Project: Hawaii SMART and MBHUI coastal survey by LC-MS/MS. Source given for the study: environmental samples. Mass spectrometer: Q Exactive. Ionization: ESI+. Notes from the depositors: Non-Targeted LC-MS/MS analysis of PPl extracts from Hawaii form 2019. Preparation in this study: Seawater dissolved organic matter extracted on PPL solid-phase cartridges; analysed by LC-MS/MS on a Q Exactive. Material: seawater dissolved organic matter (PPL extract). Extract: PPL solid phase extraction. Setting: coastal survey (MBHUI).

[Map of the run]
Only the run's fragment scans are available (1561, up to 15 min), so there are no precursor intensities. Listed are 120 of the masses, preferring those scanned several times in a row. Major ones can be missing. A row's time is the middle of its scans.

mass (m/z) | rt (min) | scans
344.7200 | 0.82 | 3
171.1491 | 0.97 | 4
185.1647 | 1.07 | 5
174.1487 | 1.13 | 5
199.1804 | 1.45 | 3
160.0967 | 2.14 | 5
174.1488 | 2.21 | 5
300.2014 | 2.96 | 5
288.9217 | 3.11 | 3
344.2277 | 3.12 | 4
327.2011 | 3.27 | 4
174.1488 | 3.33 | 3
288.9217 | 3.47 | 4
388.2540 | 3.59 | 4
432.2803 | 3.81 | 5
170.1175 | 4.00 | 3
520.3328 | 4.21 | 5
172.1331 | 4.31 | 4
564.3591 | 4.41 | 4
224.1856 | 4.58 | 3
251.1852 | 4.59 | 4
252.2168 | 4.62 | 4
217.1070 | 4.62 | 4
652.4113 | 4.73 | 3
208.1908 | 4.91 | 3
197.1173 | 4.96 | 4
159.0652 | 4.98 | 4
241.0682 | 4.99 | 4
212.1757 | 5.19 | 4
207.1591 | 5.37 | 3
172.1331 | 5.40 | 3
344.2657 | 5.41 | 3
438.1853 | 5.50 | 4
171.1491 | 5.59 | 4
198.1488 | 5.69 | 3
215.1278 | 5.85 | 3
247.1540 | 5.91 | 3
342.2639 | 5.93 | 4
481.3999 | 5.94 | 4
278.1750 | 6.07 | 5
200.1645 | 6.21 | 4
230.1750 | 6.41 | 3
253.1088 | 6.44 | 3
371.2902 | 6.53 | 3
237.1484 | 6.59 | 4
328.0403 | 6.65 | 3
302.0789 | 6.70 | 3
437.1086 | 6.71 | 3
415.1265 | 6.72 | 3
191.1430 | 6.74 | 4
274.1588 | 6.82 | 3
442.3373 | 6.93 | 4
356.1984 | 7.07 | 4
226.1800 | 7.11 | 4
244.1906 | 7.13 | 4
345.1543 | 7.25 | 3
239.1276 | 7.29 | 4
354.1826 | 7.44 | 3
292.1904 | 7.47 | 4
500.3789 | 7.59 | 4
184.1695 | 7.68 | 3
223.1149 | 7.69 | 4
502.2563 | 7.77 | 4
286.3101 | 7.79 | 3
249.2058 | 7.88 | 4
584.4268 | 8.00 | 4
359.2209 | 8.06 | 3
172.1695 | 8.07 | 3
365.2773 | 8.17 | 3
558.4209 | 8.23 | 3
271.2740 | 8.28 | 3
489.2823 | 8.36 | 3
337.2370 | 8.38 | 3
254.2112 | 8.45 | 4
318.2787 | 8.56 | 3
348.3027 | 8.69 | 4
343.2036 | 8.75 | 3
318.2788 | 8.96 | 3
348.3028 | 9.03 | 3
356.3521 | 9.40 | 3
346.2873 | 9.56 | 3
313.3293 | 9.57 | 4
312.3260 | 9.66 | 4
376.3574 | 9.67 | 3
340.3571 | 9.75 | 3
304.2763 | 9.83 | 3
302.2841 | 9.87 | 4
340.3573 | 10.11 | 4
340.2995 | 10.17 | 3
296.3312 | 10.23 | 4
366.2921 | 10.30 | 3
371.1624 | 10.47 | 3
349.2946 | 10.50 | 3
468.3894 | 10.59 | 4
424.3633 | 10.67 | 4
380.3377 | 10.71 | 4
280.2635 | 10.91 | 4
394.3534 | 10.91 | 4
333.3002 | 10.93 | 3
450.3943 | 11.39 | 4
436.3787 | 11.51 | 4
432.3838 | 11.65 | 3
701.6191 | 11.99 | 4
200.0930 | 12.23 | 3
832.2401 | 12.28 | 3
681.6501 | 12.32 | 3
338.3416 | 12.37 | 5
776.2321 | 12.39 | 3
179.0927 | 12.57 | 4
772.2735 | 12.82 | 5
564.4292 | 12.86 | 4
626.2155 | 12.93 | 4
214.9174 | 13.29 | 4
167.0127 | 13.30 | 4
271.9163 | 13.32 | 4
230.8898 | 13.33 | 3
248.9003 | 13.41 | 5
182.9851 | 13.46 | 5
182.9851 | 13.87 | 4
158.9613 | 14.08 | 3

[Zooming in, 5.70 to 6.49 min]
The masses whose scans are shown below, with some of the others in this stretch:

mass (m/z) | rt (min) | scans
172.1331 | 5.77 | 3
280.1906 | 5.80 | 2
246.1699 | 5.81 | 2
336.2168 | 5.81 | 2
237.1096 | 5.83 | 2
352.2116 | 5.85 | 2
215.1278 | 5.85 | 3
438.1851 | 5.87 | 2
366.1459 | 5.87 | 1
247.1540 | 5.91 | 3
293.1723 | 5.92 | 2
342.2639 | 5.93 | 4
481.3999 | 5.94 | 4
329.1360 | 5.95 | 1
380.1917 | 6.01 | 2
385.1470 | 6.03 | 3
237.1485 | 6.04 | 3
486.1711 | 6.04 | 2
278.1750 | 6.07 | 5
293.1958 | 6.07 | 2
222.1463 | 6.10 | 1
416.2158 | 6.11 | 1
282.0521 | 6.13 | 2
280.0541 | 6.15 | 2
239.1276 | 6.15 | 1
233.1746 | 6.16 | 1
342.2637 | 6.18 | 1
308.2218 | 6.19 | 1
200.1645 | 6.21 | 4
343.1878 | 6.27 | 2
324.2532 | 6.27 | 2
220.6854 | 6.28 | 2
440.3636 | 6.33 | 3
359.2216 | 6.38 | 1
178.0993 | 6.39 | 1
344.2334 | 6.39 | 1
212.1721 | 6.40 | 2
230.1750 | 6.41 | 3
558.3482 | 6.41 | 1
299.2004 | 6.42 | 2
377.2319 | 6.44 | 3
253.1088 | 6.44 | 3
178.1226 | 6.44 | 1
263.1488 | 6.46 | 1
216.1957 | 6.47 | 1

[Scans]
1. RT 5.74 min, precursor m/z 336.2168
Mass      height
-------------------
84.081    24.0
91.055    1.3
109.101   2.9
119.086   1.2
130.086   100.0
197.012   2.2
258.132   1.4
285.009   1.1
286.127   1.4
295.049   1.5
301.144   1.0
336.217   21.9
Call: The ion is C19H30NO4+.
Peak assignments: 336.217 precursor; 130.086 C6H12NO2+; 84.081 C5H10N+

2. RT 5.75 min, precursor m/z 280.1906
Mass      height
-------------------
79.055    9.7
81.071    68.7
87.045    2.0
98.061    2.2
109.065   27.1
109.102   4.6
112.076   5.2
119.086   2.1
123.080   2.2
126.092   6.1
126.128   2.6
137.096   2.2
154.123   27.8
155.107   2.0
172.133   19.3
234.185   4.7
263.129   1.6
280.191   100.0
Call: The ion is C16H26NO3+.
Peak assignments: 280.191 precursor; 172.133 C9H18NO2+; 154.123 C9H16NO+; 126.092 C7H12NO+; 112.076 C6H10NO+; 109.102 C8H13+; 109.065 C7H9O+; 81.071 C6H9+; 79.055 C6H7+

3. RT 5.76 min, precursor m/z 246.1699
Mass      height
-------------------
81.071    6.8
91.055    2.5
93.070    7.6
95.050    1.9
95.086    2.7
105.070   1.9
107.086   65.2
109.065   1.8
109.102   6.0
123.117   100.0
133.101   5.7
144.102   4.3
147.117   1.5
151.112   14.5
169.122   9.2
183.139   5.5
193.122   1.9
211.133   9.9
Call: Likely formula C12H20O4 ([M+NH4]+, ion C12H24NO4+).
Peak assignments: 211.133 C12H19O3+; 183.139 C11H19O2+; 169.122 C10H17O2+; 151.112 C10H15O+; 133.101 C10H13+; 123.117 C9H15+; 109.102 C8H13+; 107.086 C8H11+; 93.070 C7H9+; 81.071 C6H9+

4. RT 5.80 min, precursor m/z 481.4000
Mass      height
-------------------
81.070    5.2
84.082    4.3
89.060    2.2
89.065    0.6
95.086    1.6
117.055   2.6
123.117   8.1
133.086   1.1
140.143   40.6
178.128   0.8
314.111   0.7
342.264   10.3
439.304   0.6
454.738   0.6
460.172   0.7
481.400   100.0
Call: Likely formula C28H52N2O4 ([M+H]+, ion C28H53N2O4+).
Structure candidates for C28H52N2O4 [M+H]+, most likely first: Bis(2,2,6,6-tetramethyl-4-piperidyl)sebacate, CC1(C)CC(OC(=O)CCCCCCCCC(=O)OC2CC(C)(C)NC(C)(C)C2)CC(C)(C)N1 16%; CC1(C)CC(OC(=O)C(CCCCCCCC(=O)O)C2CC(C)(C)NC(C)(C)C2)CC(C)(C)N1 4%; bis(2,2,4,6-tetramethylpiperidin-4-yl) decanedioate, CC1CC(C)(OC(=O)CCCCCCCCC(=O)OC2(C)CC(C)NC(C)(C)C2)CC(C)(C)N1 3%; bis(2,2,6,6-tetramethylpiperidin-3-yl) decanedioate, CC1(C)CCC(OC(=O)CCCCCCCCC(=O)OC2CCC(C)(C)NC2(C)C)C(C)(C)N1 3%; not listed 74%
Peak assignments: 481.400 precursor; 342.264 C19H36NO4+; 140.143 C9H18N+; 123.117 C9H15+; 117.055 C5H9O3+; 84.082 C5H10N+; 81.070 C6H9+

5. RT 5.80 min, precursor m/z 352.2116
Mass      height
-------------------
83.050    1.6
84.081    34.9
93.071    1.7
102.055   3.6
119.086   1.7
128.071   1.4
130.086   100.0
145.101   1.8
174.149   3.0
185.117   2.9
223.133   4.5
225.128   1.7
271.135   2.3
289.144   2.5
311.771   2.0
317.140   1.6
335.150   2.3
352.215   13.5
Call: Likely formula C19H29NO5 ([M+H]+, ion C19H30NO5+).
Peak assignments: 352.215 precursor; 223.133 C13H19O3+; 130.086 C6H12NO2+; 84.081 C5H10N+

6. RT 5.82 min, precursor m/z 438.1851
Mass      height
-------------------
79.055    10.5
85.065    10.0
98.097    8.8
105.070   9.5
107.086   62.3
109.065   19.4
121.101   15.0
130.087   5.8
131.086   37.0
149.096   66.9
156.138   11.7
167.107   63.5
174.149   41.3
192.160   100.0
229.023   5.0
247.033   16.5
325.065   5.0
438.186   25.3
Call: By mass alone: 156.138 C9H18NO+, 149.096 C10H13O+, 131.086 C10H11+, 130.087 C6H12NO2+, 121.101 C9H13+, 109.065 C7H9O+, 107.086 C8H11+, 105.070 C8H9+, 98.097 C6H12N+, 85.065 C5H9O+. Tentative formulas, best first: C24H28N3O3S+, score 0.10.

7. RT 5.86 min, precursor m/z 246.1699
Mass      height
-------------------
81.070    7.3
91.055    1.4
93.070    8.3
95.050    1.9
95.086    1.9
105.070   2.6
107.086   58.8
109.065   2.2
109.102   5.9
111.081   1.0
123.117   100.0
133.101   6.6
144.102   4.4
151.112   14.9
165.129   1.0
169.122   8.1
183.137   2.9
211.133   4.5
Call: The ion is C12H24NO4+.
Peak assignments: 211.133 C12H19O3+; 169.122 C10H17O2+; 151.112 C10H15O+; 133.101 C10H13+; 123.117 C9H15+; 109.102 C8H13+; 107.086 C8H11+; 93.070 C7H9+; 81.070 C6H9+

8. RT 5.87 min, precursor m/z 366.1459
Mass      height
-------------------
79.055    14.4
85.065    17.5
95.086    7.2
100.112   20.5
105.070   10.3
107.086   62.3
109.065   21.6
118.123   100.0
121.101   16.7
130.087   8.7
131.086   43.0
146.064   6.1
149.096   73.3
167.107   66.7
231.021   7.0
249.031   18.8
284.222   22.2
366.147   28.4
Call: By mass alone: 149.096 C10H13O+, 131.086 C10H11+, 130.087 C6H12NO2+, 121.101 C9H13+, 118.123 C6H16NO+, 109.065 C7H9O+, 107.086 C8H11+, 105.070 C8H9+, 100.112 C6H14N+, 95.086 C7H11+, 85.065 C5H9O+, 79.055 C6H7+.

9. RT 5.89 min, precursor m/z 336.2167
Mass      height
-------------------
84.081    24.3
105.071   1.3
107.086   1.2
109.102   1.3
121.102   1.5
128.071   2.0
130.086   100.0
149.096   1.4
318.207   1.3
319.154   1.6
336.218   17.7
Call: The ion is C19H30NO4+.
Peak assignments: 336.218 precursor; 130.086 C6H12NO2+; 84.081 C5H10N+

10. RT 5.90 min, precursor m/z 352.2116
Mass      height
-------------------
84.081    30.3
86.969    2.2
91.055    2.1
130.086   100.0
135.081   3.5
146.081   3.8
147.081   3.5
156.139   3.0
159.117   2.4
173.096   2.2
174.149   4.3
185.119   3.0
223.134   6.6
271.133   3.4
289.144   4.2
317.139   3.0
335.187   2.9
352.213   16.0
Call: The ion is C19H30NO5+.
Peak assignments: 352.213 precursor; 289.144 C17H21O4+; 223.134 C13H19O3+; 174.149 C9H20NO2+; 130.086 C6H12NO2+; 84.081 C5H10N+

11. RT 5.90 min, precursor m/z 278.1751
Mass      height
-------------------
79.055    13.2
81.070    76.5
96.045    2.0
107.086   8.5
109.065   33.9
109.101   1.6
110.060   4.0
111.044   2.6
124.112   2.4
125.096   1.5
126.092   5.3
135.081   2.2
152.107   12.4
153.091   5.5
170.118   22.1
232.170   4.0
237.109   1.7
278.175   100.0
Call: The ion is C16H24NO3+.
Peak assignments: 278.175 precursor; 232.170 C15H22NO+; 170.118 C9H16NO2+; 153.091 C9H13O2+; 152.107 C9H14NO+; 126.092 C7H12NO+; 110.060 C6H8NO+; 109.065 C7H9O+; 107.086 C8H11+; 81.070 C6H9+; 79.055 C6H7+

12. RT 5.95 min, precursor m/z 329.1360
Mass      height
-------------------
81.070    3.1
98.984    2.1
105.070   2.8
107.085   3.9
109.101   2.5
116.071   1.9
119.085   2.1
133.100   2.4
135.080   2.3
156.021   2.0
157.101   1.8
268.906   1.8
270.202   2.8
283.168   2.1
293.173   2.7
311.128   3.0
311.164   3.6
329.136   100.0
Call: Tentative composition C17H22NaO5+.
Peak assignments: 329.136 precursor; 157.101 C12H13+; 135.080 C9H11O+; 119.085 C9H11+; 109.101 C8H13+; 107.085 C8H11+; 105.070 C8H9+; 81.070 C6H9+

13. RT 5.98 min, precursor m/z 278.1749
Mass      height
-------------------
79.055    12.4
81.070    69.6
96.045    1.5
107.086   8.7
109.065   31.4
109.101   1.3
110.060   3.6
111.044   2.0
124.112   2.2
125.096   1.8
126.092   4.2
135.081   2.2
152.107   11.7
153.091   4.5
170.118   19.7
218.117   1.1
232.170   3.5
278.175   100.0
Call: The ion is C16H24NO3+.
Peak assignments: 278.175 precursor; 232.170 C15H22NO+; 170.118 C9H16NO2+; 153.091 C9H13O2+; 152.107 C9H14NO+; 126.092 C7H12NO+; 110.060 C6H8NO+; 109.065 C7H9O+; 107.086 C8H11+; 81.070 C6H9+; 79.055 C6H7+

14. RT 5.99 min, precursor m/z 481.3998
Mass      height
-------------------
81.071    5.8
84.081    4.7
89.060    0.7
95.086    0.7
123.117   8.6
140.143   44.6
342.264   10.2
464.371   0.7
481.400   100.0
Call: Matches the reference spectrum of Bis(2,2,6,6-tetramethyl-4-piperidyl)sebacate. Formula C28H52N2O4, ion [M+H]+, structure CC1(C)CC(OC(=O)CCCCCCCCC(=O)OC2CC(C)(C)NC(C)(C)C2)CC(C)(C)N1.
Peak assignments: 481.400 precursor; 342.264 C19H36NO4+ (*OC(=O)CCCCCCCCC(=O)OC1CC(C)(C)NC(C)(C)C1); 140.143 C9H18N+ (*C1CC(C)(C)NC(C)(C)C1); 123.117 C9H15+; 84.081 C5H10N+ tetrahydropyridinium (piperidine type); 81.071 C6H9+

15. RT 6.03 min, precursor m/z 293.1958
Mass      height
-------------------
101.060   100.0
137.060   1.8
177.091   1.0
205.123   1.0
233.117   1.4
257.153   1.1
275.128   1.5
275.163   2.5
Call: Likely formula C14H28O6 ([M+H]+, ion C14H29O6+).
Structure candidates for C14H28O6 [M+H]+, most likely first: CCC(=O)OCCOCCOCCOCCOC(C)C (in silico) 5%; CC(=O)OCC(C)OCC(C)OCC(C)OCC(C)O (in silico) 4%; CC(=O)OC(C)COC(C)COC(C)COC(C)CO (in silico) 3%; not listed 88%
Peak assignments: 101.060 C5H9O2+

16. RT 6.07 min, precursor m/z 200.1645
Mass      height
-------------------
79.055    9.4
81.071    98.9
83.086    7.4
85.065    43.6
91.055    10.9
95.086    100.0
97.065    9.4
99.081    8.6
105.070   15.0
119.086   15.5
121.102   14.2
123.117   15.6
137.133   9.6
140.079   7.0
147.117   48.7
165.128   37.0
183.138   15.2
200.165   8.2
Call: The ion is C11H22NO2+.
Peak assignments: 200.165 precursor; 183.138 C11H19O2+; 165.128 C11H17O+; 147.117 C11H15+; 137.133 C10H17+; 123.117 C9H15+; 121.102 C9H13+; 119.086 C9H11+; 105.070 C8H9+; 99.081 C6H11O+; 97.065 C6H9O+; 95.086 C7H11+; 91.055 C7H7+; 85.065 C5H9O+; 83.086 C6H11+; 81.071 C6H9+; 79.055 C6H7+

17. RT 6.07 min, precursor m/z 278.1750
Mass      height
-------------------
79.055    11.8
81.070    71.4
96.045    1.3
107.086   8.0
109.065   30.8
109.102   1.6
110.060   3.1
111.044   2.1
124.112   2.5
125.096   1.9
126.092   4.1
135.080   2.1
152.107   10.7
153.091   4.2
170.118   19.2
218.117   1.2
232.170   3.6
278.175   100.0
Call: The ion is C16H24NO3+.
Peak assignments: 278.175 precursor; 232.170 C15H22NO+; 170.118 C9H16NO2+; 153.091 C9H13O2+; 152.107 C9H14NO+; 126.092 C7H12NO+; 110.060 C6H8NO+; 109.065 C7H9O+; 107.086 C8H11+; 81.070 C6H9+; 79.055 C6H7+

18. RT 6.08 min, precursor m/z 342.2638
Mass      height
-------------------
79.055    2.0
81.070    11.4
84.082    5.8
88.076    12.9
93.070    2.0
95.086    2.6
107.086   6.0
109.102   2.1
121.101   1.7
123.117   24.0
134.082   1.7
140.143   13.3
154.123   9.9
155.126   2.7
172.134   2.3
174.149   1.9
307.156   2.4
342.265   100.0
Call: The ion is C19H36NO4+.
Peak assignments: 342.265 precursor; 174.149 C9H20NO2+; 172.134 C9H18NO2+; 154.123 C9H16NO+; 140.143 C9H18N+; 134.082 C5H12NO3+; 123.117 C9H15+; 121.101 C9H13+; 109.102 C8H13+; 107.086 C8H11+; 95.086 C7H11+; 93.070 C7H9+; 88.076 C4H10NO+; 84.082 C5H10N+; 81.070 C6H9+; 79.055 C6H7+

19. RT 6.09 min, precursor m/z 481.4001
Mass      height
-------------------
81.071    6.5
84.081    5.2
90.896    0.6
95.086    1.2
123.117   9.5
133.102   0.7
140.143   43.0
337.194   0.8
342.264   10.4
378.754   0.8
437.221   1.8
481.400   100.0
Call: Level 2: Bis(2,2,6,6-tetramethyl-4-piperidyl)sebacate | C28H52N2O4 | [M+H]+ | O(C(=O)CCCCCCCCC(=O)OC1CC(C)(C)NC(C)(C)C1)C1CC(C)(C)NC(C)(C)C1.
Peak assignments: 481.400 precursor; 342.264 C19H36NO4+ (*OC(=O)CCCCCCCCC(=O)OC1CC(C)(C)NC(C)(C)C1); 140.143 C9H18N+ (*C1CC(C)(C)NC(C)(C)C1); 123.117 C9H15+; 84.081 C5H10N+ tetrahydropyridinium (piperidine type); 81.071 C6H9+

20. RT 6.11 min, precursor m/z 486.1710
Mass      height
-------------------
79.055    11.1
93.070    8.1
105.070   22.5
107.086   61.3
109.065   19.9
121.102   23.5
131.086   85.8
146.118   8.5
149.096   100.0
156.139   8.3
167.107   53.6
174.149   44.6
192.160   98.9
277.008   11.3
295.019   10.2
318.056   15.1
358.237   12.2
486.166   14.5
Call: By mass alone: 174.149 C9H20NO2+, 156.139 C9H18NO+, 149.096 C10H13O+, 146.118 C7H16NO2+, 131.086 C10H11+, 121.102 C9H13+, 109.065 C7H9O+, 107.086 C8H11+, 105.070 C8H9+, 93.070 C7H9+, 79.055 C6H7+. Tentative formulas, best first: C29H25FNO5+, score 0.22; C32H24NO4+, score 0.15.

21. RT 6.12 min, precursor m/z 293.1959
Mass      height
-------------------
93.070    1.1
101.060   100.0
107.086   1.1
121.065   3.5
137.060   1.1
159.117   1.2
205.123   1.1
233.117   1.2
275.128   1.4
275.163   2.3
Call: Likely formula C14H28O6 ([M+H]+, ion C14H29O6+).
Structure candidates for C14H28O6 [M+H]+, most likely first: CCC(=O)OCCOCCOCCOCCOC(C)C (in silico) 5%; CC(=O)OCC(C)OCC(C)OCC(C)OCC(C)O (in silico) 4%; CC(=O)OC(C)COC(C)COC(C)COC(C)CO (in silico) 3%; not listed 88%
Peak assignments: 101.060 C5H9O2+

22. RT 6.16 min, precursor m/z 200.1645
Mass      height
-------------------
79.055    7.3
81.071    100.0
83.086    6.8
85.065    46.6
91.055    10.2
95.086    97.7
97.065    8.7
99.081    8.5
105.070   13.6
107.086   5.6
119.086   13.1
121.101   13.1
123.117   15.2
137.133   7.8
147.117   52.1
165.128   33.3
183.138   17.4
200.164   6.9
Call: The ion is C11H22NO2+.
Peak assignments: 200.164 precursor; 183.138 C11H19O2+; 165.128 C11H17O+; 147.117 C11H15+; 137.133 C10H17+; 123.117 C9H15+; 121.101 C9H13+; 119.086 C9H11+; 107.086 C8H11+; 105.070 C8H9+; 99.081 C6H11O+; 97.065 C6H9O+; 95.086 C7H11+; 91.055 C7H7+; 85.065 C5H9O+; 83.086 C6H11+; 81.071 C6H9+; 79.055 C6H7+

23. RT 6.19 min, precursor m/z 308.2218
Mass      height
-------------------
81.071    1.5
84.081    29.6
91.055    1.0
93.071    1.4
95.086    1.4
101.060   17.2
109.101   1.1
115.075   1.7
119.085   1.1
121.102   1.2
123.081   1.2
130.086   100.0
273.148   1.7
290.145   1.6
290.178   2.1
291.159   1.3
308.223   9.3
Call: The ion is C18H30NO3+.
Peak assignments: 308.223 precursor; 130.086 C6H12NO2+; 101.060 C5H9O2+; 84.081 C5H10N+

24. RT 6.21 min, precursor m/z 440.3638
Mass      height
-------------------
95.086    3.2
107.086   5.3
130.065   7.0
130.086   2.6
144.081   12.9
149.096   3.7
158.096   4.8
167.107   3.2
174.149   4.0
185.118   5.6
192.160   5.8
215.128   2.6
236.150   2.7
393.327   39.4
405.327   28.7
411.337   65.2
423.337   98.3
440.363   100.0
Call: Likely formula C28H45N3O ([M+H]+, ion C28H46N3O+).
Peak assignments: 440.363 precursor; 423.337 C28H43N2O+; 411.337 C27H43N2O+; 405.327 C28H41N2+; 393.327 C27H41N2+; 158.096 C11H12N+; 144.081 C10H10N+; 130.065 C9H8N+; 107.086 C8H11+

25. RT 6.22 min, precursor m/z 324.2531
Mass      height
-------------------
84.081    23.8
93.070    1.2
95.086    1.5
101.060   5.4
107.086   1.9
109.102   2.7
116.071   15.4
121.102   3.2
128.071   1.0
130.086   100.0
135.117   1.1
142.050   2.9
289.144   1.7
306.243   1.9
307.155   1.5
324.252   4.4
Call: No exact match. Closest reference: FA 13:1 amide of leucine ([M+H]+ 326.2690), shifted by -2.0157 (-H2). Ion C19H34NO3+, neutral C19H33NO3. The link is tentative.
Peak assignments: 324.252 precursor; 135.117 C10H15+; 130.086 C6H12NO2+; 121.102 C9H13+; 109.102 C8H13+; 107.086 C8H11+; 95.086 C7H11+; 93.070 C7H9+; 84.081 C5H10N+

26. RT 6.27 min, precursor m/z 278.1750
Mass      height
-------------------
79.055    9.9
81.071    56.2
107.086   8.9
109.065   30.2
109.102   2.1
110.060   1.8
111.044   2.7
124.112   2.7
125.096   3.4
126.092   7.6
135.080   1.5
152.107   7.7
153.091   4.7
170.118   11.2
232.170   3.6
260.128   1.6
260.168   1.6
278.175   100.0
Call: The ion is C16H24NO3+.
Peak assignments: 278.175 precursor; 232.170 C15H22NO+; 170.118 C9H16NO2+; 153.091 C9H13O2+; 152.107 C9H14NO+; 126.092 C7H12NO+; 125.096 C8H13O+; 124.112 C8H14N+; 111.044 C6H7O2+; 109.065 C7H9O+; 107.086 C8H11+; 81.071 C6H9+; 79.055 C6H7+

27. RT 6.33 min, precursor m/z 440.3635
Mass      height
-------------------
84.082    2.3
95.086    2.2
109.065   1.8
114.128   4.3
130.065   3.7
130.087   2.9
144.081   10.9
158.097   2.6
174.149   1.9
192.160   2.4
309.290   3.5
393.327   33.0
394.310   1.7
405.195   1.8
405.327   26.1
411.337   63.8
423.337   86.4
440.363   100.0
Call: Likely formula C28H45N3O ([M+H]+, ion C28H46N3O+). Likely class: Indoles and derivatives.
Peak assignments: 440.363 precursor; 423.337 C28H43N2O+; 411.337 C27H43N2O+; 405.327 C28H41N2+; 393.327 C27H41N2+; 144.081 C10H10N+; 130.065 C9H8N+; 114.128 C7H16N+

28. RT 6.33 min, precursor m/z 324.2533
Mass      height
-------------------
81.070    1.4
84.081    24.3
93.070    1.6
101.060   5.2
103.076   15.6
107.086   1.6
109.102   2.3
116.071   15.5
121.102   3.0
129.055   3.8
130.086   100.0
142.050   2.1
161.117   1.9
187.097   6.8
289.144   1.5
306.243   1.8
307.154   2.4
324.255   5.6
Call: Likely formula C19H33NO3 ([M+H]+, ion C19H34NO3+). Likely class: Carboxylic acids and derivatives.
Peak assignments: 324.255 precursor; 130.086 C6H12NO2+; 116.071 C5H10NO2+; 103.076 C5H11O2+; 101.060 C5H9O2+; 84.081 C5H10N+

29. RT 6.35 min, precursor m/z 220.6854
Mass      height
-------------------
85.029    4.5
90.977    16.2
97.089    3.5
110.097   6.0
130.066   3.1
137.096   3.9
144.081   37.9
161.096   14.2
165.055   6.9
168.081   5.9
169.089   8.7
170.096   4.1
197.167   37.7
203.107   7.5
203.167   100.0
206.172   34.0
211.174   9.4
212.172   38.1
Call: Unknown.

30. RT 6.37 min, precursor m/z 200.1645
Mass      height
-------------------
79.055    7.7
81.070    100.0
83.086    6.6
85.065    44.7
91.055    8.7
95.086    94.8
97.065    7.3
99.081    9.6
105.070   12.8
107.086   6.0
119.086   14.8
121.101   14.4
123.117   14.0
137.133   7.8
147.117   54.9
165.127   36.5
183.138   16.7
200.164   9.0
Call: The ion is C11H22NO2+.
Peak assignments: 200.164 precursor; 183.138 C11H19O2+; 165.127 C11H17O+; 147.117 C11H15+; 137.133 C10H17+; 123.117 C9H15+; 121.101 C9H13+; 119.086 C9H11+; 107.086 C8H11+; 105.070 C8H9+; 99.081 C6H11O+; 97.065 C6H9O+; 95.086 C7H11+; 91.055 C7H7+; 85.065 C5H9O+; 83.086 C6H11+; 81.070 C6H9+; 79.055 C6H7+

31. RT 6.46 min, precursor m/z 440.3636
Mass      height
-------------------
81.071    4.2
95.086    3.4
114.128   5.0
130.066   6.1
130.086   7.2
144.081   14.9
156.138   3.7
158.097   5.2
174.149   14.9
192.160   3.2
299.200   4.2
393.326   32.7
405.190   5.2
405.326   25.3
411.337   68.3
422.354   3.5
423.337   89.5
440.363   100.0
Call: Likely formula C28H45N3O ([M+H]+, ion C28H46N3O+).
Peak assignments: 440.363 precursor; 423.337 C28H43N2O+; 411.337 C27H43N2O+; 393.326 C27H41N2+; 158.097 C11H12N+; 156.138 C9H18NO+; 144.081 C10H10N+; 130.066 C9H8N+; 114.128 C7H16N+; 81.071 C6H9+

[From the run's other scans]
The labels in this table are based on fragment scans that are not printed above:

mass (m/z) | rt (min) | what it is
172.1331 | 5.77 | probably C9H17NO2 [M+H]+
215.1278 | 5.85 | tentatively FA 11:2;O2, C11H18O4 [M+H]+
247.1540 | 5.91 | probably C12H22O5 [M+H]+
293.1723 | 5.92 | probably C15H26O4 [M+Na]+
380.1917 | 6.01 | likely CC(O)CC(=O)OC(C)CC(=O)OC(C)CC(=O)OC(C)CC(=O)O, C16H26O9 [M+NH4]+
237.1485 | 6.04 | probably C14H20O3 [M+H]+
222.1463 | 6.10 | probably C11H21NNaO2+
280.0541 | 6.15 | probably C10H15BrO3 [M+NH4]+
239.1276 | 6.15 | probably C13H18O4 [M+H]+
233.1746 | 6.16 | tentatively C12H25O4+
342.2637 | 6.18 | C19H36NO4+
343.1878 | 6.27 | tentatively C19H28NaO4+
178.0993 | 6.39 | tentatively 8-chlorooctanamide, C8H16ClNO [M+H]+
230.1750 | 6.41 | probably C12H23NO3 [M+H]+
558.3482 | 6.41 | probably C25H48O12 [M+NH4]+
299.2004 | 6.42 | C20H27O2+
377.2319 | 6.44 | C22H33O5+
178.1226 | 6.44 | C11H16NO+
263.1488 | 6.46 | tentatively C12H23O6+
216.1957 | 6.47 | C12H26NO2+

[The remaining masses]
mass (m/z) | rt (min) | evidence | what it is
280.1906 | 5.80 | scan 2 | C16H26NO3+
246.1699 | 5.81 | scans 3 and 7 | probably C12H20O4 [M+NH4]+
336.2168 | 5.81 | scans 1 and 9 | C19H30NO4+
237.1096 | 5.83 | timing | probably [M+Na]+ of the molecule that gives 215.1278 (tentatively FA 11:2;O2)
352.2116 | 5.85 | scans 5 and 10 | probably C19H29NO5 [M+H]+
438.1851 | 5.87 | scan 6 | unlabelled
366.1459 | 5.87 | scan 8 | unlabelled
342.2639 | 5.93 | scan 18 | C19H36NO4+
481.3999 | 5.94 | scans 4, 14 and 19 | putatively Bis(2,2,6,6-tetramethyl-4-piperidyl)sebacate, C28H52N2O4 [M+H]+, usually a lab contaminant
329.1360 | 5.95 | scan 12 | tentatively C17H22NaO5+
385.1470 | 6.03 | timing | probably [M+Na]+ of the molecule that gives 380.1917 (C16H26O9)
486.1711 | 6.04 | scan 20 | unlabelled
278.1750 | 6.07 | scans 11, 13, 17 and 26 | C16H24NO3+
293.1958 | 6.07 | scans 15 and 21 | probably C14H28O6 [M+H]+
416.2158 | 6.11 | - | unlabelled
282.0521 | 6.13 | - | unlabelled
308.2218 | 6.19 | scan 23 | C18H30NO3+
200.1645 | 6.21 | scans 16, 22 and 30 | C11H22NO2+
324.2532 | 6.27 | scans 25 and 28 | probably C19H33NO3 [M+H]+
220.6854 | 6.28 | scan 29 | unlabelled
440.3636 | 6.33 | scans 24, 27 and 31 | probably C28H45N3O [M+H]+
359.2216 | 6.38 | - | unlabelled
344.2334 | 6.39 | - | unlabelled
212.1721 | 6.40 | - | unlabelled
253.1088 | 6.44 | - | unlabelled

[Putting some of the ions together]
- At 5.85 min, 2 masses probably come from one molecule, tentatively FA 11:2;O2 (C11H18O4): 215.1278 [M+H]+ and 237.1096 [M+Na]+.
- At 6.01 min, 2 masses probably come from one molecule, likely CC(O)CC(=O)OC(C)CC(=O)OC(C)CC(=O)OC(C)CC(=O)O (C16H26O9): 380.1917 [M+NH4]+ and 385.1470 [M+Na]+.